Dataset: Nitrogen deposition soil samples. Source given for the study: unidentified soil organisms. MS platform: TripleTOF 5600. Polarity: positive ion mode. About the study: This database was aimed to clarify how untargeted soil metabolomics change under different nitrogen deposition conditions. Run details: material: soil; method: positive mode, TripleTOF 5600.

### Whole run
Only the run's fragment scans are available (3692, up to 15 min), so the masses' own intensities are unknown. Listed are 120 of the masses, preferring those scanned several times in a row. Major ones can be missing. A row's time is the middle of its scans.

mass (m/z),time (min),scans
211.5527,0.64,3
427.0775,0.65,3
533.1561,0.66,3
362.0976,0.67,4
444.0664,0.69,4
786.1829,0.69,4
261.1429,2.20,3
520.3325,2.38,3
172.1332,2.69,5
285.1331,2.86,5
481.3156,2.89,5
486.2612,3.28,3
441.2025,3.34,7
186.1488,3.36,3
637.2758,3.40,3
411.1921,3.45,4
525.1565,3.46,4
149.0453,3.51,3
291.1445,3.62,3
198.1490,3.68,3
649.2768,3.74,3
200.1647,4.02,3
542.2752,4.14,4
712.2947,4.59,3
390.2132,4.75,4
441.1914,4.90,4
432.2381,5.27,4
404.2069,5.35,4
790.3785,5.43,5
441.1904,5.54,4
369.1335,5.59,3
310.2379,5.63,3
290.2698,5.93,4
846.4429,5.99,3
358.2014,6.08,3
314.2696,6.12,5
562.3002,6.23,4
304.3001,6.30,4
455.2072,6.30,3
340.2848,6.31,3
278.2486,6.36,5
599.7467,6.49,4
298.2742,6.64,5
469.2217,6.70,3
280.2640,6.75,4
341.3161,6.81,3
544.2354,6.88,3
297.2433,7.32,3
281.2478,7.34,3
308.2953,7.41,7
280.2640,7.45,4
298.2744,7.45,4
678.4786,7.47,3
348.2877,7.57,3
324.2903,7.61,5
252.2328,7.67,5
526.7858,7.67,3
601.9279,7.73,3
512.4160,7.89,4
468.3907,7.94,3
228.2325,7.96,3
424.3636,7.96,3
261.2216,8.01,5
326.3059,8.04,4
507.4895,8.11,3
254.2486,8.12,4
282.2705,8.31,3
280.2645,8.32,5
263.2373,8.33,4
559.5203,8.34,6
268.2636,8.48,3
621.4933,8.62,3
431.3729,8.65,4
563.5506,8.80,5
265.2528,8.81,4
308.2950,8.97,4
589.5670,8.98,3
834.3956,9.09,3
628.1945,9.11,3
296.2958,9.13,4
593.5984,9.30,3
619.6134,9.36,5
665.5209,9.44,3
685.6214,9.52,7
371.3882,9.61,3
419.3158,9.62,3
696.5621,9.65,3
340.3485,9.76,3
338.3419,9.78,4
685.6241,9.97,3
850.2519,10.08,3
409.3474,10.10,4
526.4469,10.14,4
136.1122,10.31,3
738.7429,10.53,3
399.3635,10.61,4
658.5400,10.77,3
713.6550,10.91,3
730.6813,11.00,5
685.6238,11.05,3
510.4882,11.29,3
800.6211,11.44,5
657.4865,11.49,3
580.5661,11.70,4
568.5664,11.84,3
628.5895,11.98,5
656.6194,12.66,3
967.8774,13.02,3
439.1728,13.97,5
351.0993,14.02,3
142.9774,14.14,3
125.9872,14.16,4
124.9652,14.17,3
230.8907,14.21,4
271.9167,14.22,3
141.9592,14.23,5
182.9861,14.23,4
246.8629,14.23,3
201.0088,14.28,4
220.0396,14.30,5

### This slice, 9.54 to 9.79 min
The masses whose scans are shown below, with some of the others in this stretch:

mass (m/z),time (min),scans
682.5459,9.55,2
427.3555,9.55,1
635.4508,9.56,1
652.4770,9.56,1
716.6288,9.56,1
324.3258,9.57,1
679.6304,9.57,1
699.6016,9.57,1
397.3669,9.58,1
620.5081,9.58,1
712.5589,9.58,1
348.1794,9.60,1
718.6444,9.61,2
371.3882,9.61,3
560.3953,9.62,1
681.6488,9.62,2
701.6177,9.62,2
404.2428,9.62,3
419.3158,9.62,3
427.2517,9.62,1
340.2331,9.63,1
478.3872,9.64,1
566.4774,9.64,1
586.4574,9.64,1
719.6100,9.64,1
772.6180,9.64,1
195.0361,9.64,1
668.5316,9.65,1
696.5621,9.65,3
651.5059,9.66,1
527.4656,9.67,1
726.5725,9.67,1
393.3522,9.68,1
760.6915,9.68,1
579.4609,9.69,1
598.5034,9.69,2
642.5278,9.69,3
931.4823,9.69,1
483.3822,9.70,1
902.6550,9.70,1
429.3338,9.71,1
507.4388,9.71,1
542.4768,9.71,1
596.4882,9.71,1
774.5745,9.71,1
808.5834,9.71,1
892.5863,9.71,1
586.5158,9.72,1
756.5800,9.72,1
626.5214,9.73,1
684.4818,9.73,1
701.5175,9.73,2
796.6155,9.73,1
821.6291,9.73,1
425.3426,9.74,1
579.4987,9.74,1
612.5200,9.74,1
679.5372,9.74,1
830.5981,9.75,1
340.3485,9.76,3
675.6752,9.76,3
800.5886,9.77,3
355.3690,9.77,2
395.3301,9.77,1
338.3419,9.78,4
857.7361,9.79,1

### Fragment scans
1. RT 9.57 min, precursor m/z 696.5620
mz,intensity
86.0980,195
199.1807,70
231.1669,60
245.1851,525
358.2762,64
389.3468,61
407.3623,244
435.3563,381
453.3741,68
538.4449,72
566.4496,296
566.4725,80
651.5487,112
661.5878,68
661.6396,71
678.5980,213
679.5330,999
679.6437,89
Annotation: Ion C38H74N5O6+, likely [M+NH4]+ of C38H70N4O6; structure open.
Ranked candidates for C38H70N4O6 [M+NH4]+: CCCCCCCCCCCC1CC(=O)NC(CC(C)C)C(=O)NC(CC(C)C)C(=O)NC(CC(C)C)C(=O)NC(CC(C)C)C(=O)O1 (in silico) (8%) | CC(C)CCCCCCCCC1CC(=O)NC(CC(C)C)C(=O)NC(CC(C)C)C(=O)NC(CC(C)C)C(=O)NC(CC(C)C)C(=O)O1 (in silico) (4%) | not listed (88%)
Peaks: m/z 86.0980 C5H12N+ | m/z 199.1807 C11H23N2O+ | m/z 358.2762 C23H36NO2+ | m/z 389.3468 C20H45N4O3+ | m/z 453.3741 C26H49N2O4+ | m/z 538.4449 C32H60NO5+ | m/z 566.4496 C32H60N3O5+ | m/z 566.4725 C36H60N3O2+ | m/z 651.5487 C37H71N4O5+ | m/z 679.5330 C38H71N4O6+

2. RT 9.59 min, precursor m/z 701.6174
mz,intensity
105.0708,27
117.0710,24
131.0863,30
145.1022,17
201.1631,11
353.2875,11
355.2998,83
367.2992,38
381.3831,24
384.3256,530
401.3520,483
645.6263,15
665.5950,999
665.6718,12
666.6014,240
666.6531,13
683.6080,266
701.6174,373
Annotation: [M+H]+ of C44H80N2O4; a weak lead is CCCCCCC(O)CCCCCCCCCCC(=O)NCc1cccc(CNC(=O)CCCCCCCCCCC(O)CCCCCC)c1 or something close to it. Class: Fatty Acyls.
Peaks: m/z 384.3256 C26H42NO+ | m/z 401.3520 C26H45N2O+ | m/z 665.5950 C44H77N2O2+ | m/z 683.6080 C44H79N2O3+ | m/z 701.6174 C44H81N2O4+ (precursor)

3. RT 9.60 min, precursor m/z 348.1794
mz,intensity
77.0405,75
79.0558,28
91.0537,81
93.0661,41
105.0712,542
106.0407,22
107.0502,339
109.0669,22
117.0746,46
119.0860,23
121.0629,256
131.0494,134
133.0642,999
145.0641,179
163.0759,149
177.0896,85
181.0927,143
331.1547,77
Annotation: Ion C19H26NO5+, likely [M+NH4]+ of C19H22O5; structure open.
Ranked candidates for C19H22O5 [M+NH4]+: OCC(O)COc1ccc(Cc2ccc(OCC3CO3)cc2)cc1 (13%) | OCC(O)COc1ccccc1Cc1ccccc1OCC1CO1 (6%) | OCC(O)COc1ccccc1Cc1ccc(OCC2CO2)cc1 (5%) | not listed (76%)
Peaks: m/z 91.0537 C7H7+ | m/z 105.0712 C8H9+ | m/z 107.0502 C7H7O+ | m/z 131.0494 C9H7O+ | m/z 133.0642 C9H9O+ | m/z 145.0641 C10H9O+ | m/z 163.0759 C10H11O2+ | m/z 331.1547 C19H23O5+

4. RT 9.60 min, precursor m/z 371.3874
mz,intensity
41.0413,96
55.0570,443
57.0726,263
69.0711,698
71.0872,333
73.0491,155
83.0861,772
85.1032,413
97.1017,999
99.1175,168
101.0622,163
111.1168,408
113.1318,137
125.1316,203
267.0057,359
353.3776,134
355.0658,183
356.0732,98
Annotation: Ion C24H51O2+, likely [M+H]+ of C24H50O2; structure open.
Ranked candidates for C24H50O2 [M+H]+: tetracosane-1,14-diol, CCCCCCCCCCC(O)CCCCCCCCCCCCCO (8%) | tetracosane-1,15-diol, CCCCCCCCCC(O)CCCCCCCCCCCCCCO (5%) | 1,24-Tetracosanediol, OCCCCCCCCCCCCCCCCCCCCCCCCO (4%) | tetracosane-1,12-diol, CCCCCCCCCCCCC(O)CCCCCCCCCCCO (4%) | not listed (79%)
Peaks: m/z 69.0711 C5H9+ | m/z 71.0872 C5H11+ | m/z 83.0861 C6H11+ | m/z 97.1017 C7H13+ | m/z 99.1175 C7H15+ | m/z 111.1168 C8H15+ | m/z 113.1318 C8H17+ | m/z 125.1316 C9H17+ | m/z 353.3776 C24H49O+

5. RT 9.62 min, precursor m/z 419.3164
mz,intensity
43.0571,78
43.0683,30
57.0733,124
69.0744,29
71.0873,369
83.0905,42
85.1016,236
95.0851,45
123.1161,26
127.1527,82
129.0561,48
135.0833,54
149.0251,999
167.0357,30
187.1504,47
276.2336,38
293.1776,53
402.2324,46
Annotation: Level 3: C26H42O4 | [M+H]+ | Bis(3,5,5-trimethylhexyl) phthalate or isomer | CC(CCOC(=O)c1ccccc1C(=O)OCCC(C)CC(C)(C)C)CC(C)(C)C The spectrum does not separate it from Maxacalcitol (C=C1C(=CC=C2CCCC3(C)C2CCC3C(C)OCCC(C)(C)O)CC(O)CC1O).
Peaks: m/z 71.0873 C5H11+ | m/z 85.1016 C6H13+ | m/z 149.0251 C8H5O3+ | m/z 167.0357 C8H7O4+

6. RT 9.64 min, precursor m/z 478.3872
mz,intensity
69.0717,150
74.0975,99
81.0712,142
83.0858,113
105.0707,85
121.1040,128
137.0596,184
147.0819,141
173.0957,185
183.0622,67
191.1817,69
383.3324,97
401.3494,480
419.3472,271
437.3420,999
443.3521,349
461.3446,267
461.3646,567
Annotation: Best ion formula, uncertain: C29H52NO4+. A better scan would help confirm this.
Peaks: m/z 81.0712 C6H9+ | m/z 83.0858 C6H11+ | m/z 105.0707 C8H9+ | m/z 137.0596 C8H9O2+ | m/z 147.0819 C10H11O+ | m/z 173.0957 C12H13O+ | m/z 191.1817 C14H23+ | m/z 383.3324 C27H43O+ | m/z 443.3521 C29H47O3+ | m/z 461.3646 C29H49O4+

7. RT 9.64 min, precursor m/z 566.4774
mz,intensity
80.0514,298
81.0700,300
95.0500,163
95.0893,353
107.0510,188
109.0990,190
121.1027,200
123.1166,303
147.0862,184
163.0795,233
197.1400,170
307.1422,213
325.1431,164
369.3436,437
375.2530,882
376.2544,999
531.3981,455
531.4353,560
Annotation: Small ions: 121.1027 C9H13+.

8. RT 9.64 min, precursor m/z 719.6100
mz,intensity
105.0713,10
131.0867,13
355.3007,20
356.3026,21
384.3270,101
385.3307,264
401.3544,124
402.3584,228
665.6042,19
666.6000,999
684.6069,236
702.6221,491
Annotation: Best ion formula, uncertain: C42H84KN2O4+. This ion alone may not settle the call.

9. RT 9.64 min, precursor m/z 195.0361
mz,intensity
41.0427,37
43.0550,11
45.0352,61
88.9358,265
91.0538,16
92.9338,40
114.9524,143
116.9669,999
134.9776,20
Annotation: Reads as inorganic or metal-containing ion.

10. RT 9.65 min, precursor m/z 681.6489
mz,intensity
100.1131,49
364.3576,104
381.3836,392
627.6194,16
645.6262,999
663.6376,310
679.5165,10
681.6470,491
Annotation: Ion C42H85N2O4+, likely [M+H]+ of C42H84N2O4; structure open. Class: Fatty Acyls.
Ranked candidates for C42H84N2O4 [M+H]+: CCCCCCC(O)CCCCCCCCCCC(=O)NCCCCCCNC(=O)CCCCCCCCCCC(O)CCCCCC (46%) | CCCCCCCCC(O)CCCCCCCCC(=O)NCCCCCCNC(=O)CCCCCCCCC(O)CCCCCCCC (5%) | not listed (49%)
Peaks: m/z 100.1131 C6H14N+ | m/z 364.3576 C24H46NO+ | m/z 381.3836 C24H49N2O+ | m/z 645.6262 C42H81N2O2+ | m/z 663.6376 C42H83N2O3+ | m/z 681.6470 C42H85N2O4+ (precursor)

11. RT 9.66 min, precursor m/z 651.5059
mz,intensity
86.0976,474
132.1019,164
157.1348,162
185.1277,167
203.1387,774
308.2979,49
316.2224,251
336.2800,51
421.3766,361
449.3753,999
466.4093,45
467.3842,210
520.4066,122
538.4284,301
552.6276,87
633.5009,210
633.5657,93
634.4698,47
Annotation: Ion C36H67N4O6+, likely [M+H]+ of C36H66N4O6; structure open. Class: Carboxylic acids and derivatives.
Peaks: m/z 86.0976 C5H12N+ | m/z 132.1019 C6H14NO2+ | m/z 157.1348 C8H17N2O+ | m/z 185.1277 C9H17N2O2+ | m/z 203.1387 C9H19N2O3+ | m/z 308.2979 C20H38NO+ | m/z 316.2224 C15H30N3O4+ | m/z 633.5009 C36H65N4O5+

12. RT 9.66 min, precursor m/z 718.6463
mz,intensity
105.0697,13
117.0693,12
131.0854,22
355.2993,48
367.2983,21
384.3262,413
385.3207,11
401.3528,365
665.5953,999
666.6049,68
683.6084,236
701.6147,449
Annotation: Ion C44H84N3O4+, likely [M+NH4]+ of C44H80N2O4; structure open.
Peaks: m/z 401.3528 C26H45N2O+ | m/z 665.5953 C44H77N2O2+ | m/z 683.6084 C44H79N2O3+ | m/z 701.6147 C44H81N2O4+

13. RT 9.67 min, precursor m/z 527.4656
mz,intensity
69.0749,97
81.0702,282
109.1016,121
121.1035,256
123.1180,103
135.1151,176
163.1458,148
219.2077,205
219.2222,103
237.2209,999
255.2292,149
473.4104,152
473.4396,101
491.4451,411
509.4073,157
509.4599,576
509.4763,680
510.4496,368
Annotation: Best ion formula, uncertain: C32H63O5+.
Ranked candidates for C32H62O5 [M+H]+: 16-(16-hydroxyhexadecanoyloxy)hexadecanoic acid, O=C(O)CCCCCCCCCCCCCCCOC(=O)CCCCCCCCCCCCCCCO (39%) | 16-hydroxyhexadecanoyl 16-hydroxyhexadecanoate, O=C(CCCCCCCCCCCCCCCO)OC(=O)CCCCCCCCCCCCCCCO (5%) | not listed (56%)
Peaks: m/z 81.0702 C6H9+ | m/z 109.1016 C8H13+ | m/z 123.1180 C9H15+ | m/z 237.2209 C16H29O+ | m/z 473.4396 C32H57O2+ | m/z 491.4451 C32H59O3+ | m/z 509.4599 C32H61O4+

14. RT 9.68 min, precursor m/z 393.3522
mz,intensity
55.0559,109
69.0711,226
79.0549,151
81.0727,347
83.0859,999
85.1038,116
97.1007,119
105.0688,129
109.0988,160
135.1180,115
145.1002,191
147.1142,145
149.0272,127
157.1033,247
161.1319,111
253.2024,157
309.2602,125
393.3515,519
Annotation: Best ion formula, uncertain: C29H45+.
Ranked candidates: 7alpha-Hydroxystigmasterol, CCC(C=CC(C)C1CCC2C3C(O)C=C4CC(O)CCC4(C)C3CCC12C)C(C)C as [M+H-2H2O]+ (8%) | CCC(C=CC(C)C1CCC2C3C=CC4=CC=CCC4(C)C3CCC12C)C(C)C as [M+H]+ (5%) | CCC(C=CC(C)C1CCC2C3CC=C4CC(O)CC(O)C4(C)C3CCC12C)C(C)C as [M+H-2H2O]+ (5%) | not listed (82%)
Peaks: m/z 55.0559 C4H7+ | m/z 69.0711 C5H9+ | m/z 79.0549 C6H7+ | m/z 83.0859 C6H11+ | m/z 97.1007 C7H13+ | m/z 105.0688 C8H9+ | m/z 135.1180 C10H15+ | m/z 145.1002 C11H13+ | m/z 157.1033 C12H13+ | m/z 161.1319 C12H17+ | m/z 309.2602 C23H33+ | m/z 393.3515 C29H45+ (precursor)

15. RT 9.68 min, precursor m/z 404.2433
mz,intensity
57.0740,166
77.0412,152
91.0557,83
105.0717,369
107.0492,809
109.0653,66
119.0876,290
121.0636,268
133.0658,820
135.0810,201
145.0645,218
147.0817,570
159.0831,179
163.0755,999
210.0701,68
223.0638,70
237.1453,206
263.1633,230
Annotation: The ion is C23H34NO5+.
Peaks: m/z 91.0557 C7H7+ | m/z 105.0717 C8H9+ | m/z 107.0492 C7H7O+ | m/z 109.0653 C7H9O+ | m/z 133.0658 C9H9O+ | m/z 135.0810 C9H11O+ | m/z 145.0645 C10H9O+ | m/z 147.0817 C10H11O+ | m/z 163.0755 C10H11O2+ | m/z 263.1633 C16H23O3+

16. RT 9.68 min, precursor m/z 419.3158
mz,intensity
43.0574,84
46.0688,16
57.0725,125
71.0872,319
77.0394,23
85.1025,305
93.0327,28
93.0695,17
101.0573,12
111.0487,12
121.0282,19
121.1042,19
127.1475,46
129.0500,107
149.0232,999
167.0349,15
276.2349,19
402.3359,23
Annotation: [M+H]+ of Bis(3,5,5-trimethylhexyl) phthalate (C26H42O4); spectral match. O(CCC(C)CC(C)(C)C)C(=O)c1ccccc1C(=O)OCCC(C)CC(C)(C)C Could also be Maxacalcitol (C=C1C(=CC=C2CCCC3(C)C2CCC3C(C)OCCC(C)(C)O)CC(O)CC1O).
Peaks: m/z 71.0872 C5H11+ | m/z 85.1025 C6H13+ | m/z 127.1475 C9H19+ | m/z 149.0232 C8H5O3+ | m/z 167.0349 C8H7O4+

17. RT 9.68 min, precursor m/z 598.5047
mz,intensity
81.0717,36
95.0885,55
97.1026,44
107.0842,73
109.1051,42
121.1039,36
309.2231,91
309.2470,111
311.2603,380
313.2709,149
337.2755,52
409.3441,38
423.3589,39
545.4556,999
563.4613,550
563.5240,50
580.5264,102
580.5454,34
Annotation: Ion C35H68NO6+, likely [M+NH4]+ of C35H64O6; structure open.
Peaks: m/z 97.1026 C7H13+ | m/z 309.2231 C22H29O+ | m/z 311.2603 C19H35O3+ | m/z 337.2755 C21H37O3+ | m/z 545.4556 C35H61O4+

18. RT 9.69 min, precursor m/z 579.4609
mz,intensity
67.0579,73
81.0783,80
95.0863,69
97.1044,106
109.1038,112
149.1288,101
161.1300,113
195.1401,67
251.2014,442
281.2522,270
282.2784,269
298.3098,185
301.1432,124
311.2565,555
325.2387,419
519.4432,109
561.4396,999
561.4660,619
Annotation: Best ion formula, uncertain: C35H63O6+. A better scan would help confirm this.

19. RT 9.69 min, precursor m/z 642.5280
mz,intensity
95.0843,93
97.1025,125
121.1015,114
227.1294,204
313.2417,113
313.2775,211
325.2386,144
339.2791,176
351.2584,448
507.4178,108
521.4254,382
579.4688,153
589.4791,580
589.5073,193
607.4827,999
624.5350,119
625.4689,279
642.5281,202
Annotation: Best ion formula, uncertain: C37H72NO7+. A better scan would help confirm this.
Peaks: m/z 95.0843 C7H11+ | m/z 97.1025 C7H13+ | m/z 121.1015 C9H13+ | m/z 227.1294 C12H19O4+ | m/z 325.2386 C19H33O4+ | m/z 579.4688 C35H63O6+ | m/z 589.4791 C37H65O5+ | m/z 589.5073 C34H69O7+ | m/z 642.5281 C37H72NO7+ (precursor)

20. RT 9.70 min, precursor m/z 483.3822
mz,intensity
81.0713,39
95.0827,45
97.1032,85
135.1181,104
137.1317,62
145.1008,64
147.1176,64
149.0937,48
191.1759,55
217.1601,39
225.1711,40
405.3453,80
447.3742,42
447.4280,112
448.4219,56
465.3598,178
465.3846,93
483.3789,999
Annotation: Small ions: 147.1176 C11H15+, 135.1181 C10H15+, 81.0713 C6H9+.

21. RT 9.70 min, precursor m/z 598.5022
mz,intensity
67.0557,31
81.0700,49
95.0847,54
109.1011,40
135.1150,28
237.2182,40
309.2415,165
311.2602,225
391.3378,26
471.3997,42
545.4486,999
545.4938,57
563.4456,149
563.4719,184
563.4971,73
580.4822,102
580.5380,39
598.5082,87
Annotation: Ion C35H68NO6+, likely [M+NH4]+ of C35H64O6; structure open.

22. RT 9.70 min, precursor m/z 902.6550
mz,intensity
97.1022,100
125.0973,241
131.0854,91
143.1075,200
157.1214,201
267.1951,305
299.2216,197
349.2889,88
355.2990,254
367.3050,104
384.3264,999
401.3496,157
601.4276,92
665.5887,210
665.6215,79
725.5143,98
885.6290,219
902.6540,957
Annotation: Precursor loses NH3 to 885.6290. Small ions: 97.1022 C7H13+.

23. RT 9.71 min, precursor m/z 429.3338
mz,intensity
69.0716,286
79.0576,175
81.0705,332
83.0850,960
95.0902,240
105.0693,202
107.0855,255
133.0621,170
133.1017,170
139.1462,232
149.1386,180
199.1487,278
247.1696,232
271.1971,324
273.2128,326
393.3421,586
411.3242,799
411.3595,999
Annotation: Precursor loses H2O to 411.3242. Small ions: 149.1386 C5H17N4O+, 133.1017 C10H13+, 83.0850 C6H11+, 81.0705 C6H9+, 69.0716 C5H9+.

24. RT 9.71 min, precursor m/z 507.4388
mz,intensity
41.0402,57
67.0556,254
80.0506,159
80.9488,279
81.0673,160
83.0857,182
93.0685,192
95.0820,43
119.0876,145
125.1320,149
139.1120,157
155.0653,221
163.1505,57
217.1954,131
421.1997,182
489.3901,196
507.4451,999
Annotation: Small ions: 125.1320 C9H17+, 83.0857 C6H11+, 80.0506 C5H6N+, 67.0556 C5H7+, 41.0402 C3H5+.

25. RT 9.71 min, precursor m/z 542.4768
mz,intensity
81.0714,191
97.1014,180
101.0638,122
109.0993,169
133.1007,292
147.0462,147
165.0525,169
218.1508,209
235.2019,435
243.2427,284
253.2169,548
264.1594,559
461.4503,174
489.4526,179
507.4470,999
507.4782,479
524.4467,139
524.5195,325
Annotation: Small ions: 97.1014 C7H13+, 81.0714 C6H9+.

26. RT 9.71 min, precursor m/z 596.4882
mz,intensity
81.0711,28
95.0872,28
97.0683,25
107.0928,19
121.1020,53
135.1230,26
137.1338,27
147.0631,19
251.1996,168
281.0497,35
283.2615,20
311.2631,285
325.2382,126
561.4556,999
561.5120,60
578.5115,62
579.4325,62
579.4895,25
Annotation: The ion is C35H66NO6+. Class: Glycerolipids.
Peaks: m/z 121.1020 C9H13+ | m/z 251.1996 C16H27O2+ | m/z 325.2382 C19H33O4+ | m/z 561.4556 C35H61O5+

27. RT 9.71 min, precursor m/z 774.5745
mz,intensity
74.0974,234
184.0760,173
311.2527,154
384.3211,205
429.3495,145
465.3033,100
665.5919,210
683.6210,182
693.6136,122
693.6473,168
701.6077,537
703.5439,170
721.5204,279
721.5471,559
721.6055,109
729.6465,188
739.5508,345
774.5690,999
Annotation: Small ions: 74.0974 C4H12N+.

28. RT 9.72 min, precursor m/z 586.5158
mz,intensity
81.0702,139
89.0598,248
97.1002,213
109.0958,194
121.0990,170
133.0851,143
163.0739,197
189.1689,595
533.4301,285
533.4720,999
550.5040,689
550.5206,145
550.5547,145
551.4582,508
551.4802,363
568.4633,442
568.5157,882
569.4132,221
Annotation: Precursor loses H2O + NH3 to 551.4802. Small ions: 97.1002 C7H13+, 89.0598 C4H9O2+, 81.0702 C6H9+. Possible markers: 89.0598 (polyethylene glycol unit).

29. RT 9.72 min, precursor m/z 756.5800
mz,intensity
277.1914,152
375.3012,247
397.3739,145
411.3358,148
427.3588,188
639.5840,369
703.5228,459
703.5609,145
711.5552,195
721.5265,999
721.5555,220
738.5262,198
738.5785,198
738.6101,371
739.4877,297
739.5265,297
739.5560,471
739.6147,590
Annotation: Precursor loses NH3 to 739.5560, CH3NO to 711.5552.

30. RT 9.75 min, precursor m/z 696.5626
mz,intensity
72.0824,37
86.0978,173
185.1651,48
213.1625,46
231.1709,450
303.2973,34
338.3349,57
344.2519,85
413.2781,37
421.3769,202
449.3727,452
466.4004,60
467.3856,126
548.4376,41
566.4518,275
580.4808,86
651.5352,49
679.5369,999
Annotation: Ion C38H74N5O6+, likely [M+NH4]+ of C38H70N4O6; structure open.
Peaks: m/z 86.0978 C5H12N+ | m/z 185.1651 C10H21N2O+ | m/z 231.1709 C11H23N2O3+ | m/z 566.4518 C32H60N3O5+ | m/z 679.5369 C38H71N4O6+

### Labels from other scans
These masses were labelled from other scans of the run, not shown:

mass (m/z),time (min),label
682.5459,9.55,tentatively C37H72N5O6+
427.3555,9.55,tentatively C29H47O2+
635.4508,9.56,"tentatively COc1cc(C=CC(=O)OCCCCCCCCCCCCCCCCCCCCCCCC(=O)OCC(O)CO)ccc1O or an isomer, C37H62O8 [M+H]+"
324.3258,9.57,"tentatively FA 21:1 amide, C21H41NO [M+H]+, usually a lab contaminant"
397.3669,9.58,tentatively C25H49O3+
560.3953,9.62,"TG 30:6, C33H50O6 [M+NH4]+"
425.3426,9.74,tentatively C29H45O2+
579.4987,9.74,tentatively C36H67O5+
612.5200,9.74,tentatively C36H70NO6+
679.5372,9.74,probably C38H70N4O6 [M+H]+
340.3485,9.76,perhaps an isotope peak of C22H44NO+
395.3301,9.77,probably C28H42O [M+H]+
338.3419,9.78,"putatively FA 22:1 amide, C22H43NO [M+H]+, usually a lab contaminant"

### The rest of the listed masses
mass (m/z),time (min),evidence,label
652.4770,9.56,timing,probably [M+NH4]+ of the molecule that gives 635.4508 (C37H62O8)
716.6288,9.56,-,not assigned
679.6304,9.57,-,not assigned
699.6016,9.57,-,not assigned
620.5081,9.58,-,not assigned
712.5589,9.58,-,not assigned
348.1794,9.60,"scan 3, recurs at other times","probably C19H22O5 [M+NH4]+ (perhaps background, or a peak's tail)"
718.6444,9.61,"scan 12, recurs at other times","probably C44H80N2O4 [M+NH4]+ (perhaps background, or a peak's tail)"
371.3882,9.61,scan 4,probably C24H50O2 [M+H]+
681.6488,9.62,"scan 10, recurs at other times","probably C42H84N2O4 [M+H]+ (perhaps background, or a peak's tail)"
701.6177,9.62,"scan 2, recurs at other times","tentatively CCCCCCC(O)CCCCCCCCCCC(=O)NCc1cccc(CNC(=O)CCCCCCCCCCC(O)CCCCCC)c1 or an isomer, C44H80N2O4 [M+H]+, usually a lab contaminant (perhaps background, or a peak's tail)"
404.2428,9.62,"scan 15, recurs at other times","C23H34NO5+ (perhaps background, or a peak's tail)"
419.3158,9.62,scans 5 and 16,"putatively Bis(3,5,5-trimethylhexyl) phthalate or an isomer, C26H42O4 [M+H]+, usually a lab contaminant"
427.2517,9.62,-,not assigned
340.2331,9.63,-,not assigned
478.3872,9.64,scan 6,tentatively C29H52NO4+
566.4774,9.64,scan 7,not assigned
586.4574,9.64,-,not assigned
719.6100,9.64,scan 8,tentatively C42H84KN2O4+
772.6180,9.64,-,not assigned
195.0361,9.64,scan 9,probably an inorganic or metal-containing ion
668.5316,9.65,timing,probably [M+NH4]+ of the molecule that gives 651.5059 (C36H66N4O6)
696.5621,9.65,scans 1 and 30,probably C38H70N4O6 [M+NH4]+
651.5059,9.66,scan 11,probably C36H66N4O6 [M+H]+
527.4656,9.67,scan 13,tentatively C32H63O5+
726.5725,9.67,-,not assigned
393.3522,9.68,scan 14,tentatively C29H45+
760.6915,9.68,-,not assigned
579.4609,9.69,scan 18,tentatively C35H63O6+
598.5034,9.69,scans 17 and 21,probably C35H64O6 [M+NH4]+
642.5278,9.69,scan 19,tentatively C37H72NO7+
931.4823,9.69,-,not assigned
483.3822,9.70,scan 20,not assigned
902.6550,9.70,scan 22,not assigned
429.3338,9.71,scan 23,not assigned
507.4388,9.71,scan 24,not assigned
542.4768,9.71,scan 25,not assigned
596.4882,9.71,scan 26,C35H66NO6+
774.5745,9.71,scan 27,not assigned
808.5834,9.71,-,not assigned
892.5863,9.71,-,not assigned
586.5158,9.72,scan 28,not assigned
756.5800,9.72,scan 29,not assigned
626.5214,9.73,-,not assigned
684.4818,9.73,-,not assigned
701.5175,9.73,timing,probably [M+Na]+ of the molecule that gives 679.5372 (C38H70N4O6)
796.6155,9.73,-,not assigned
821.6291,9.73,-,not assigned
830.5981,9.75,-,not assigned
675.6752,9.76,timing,"probably [2M+H]+ of the molecule that gives 338.3419 (putatively FA 22:1 amide), usually a lab contaminant"
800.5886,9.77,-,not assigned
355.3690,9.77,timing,"probably [M+NH4]+ of the molecule that gives 338.3419 (putatively FA 22:1 amide), usually a lab contaminant"
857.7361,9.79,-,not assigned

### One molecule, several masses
- At 9.56 min, 2 masses probably come from one molecule, tentatively COc1cc(C=CC(=O)OCCCCCCCCCCCCCCCCCCCCCCCC(=O)OCC(O)CO)ccc1O or an isomer (C37H62O8): 635.4508 [M+H]+ and 652.4770 [M+NH4]+.
- At 9.66 min, 2 masses probably come from one molecule, C36H66N4O6: 651.5059 [M+H]+ and 668.5316 [M+NH4]+.
- At 9.74 min, 2 masses probably come from one molecule, C38H70N4O6: 679.5372 [M+H]+ and 701.5175 [M+Na]+.
- At 9.78 min, 3 masses probably come from one molecule, putatively FA 22:1 amide (C22H43NO), usually a lab contaminant: 338.3419 [M+H]+, 355.3690 [M+NH4]+ and 675.6752 [2M+H]+.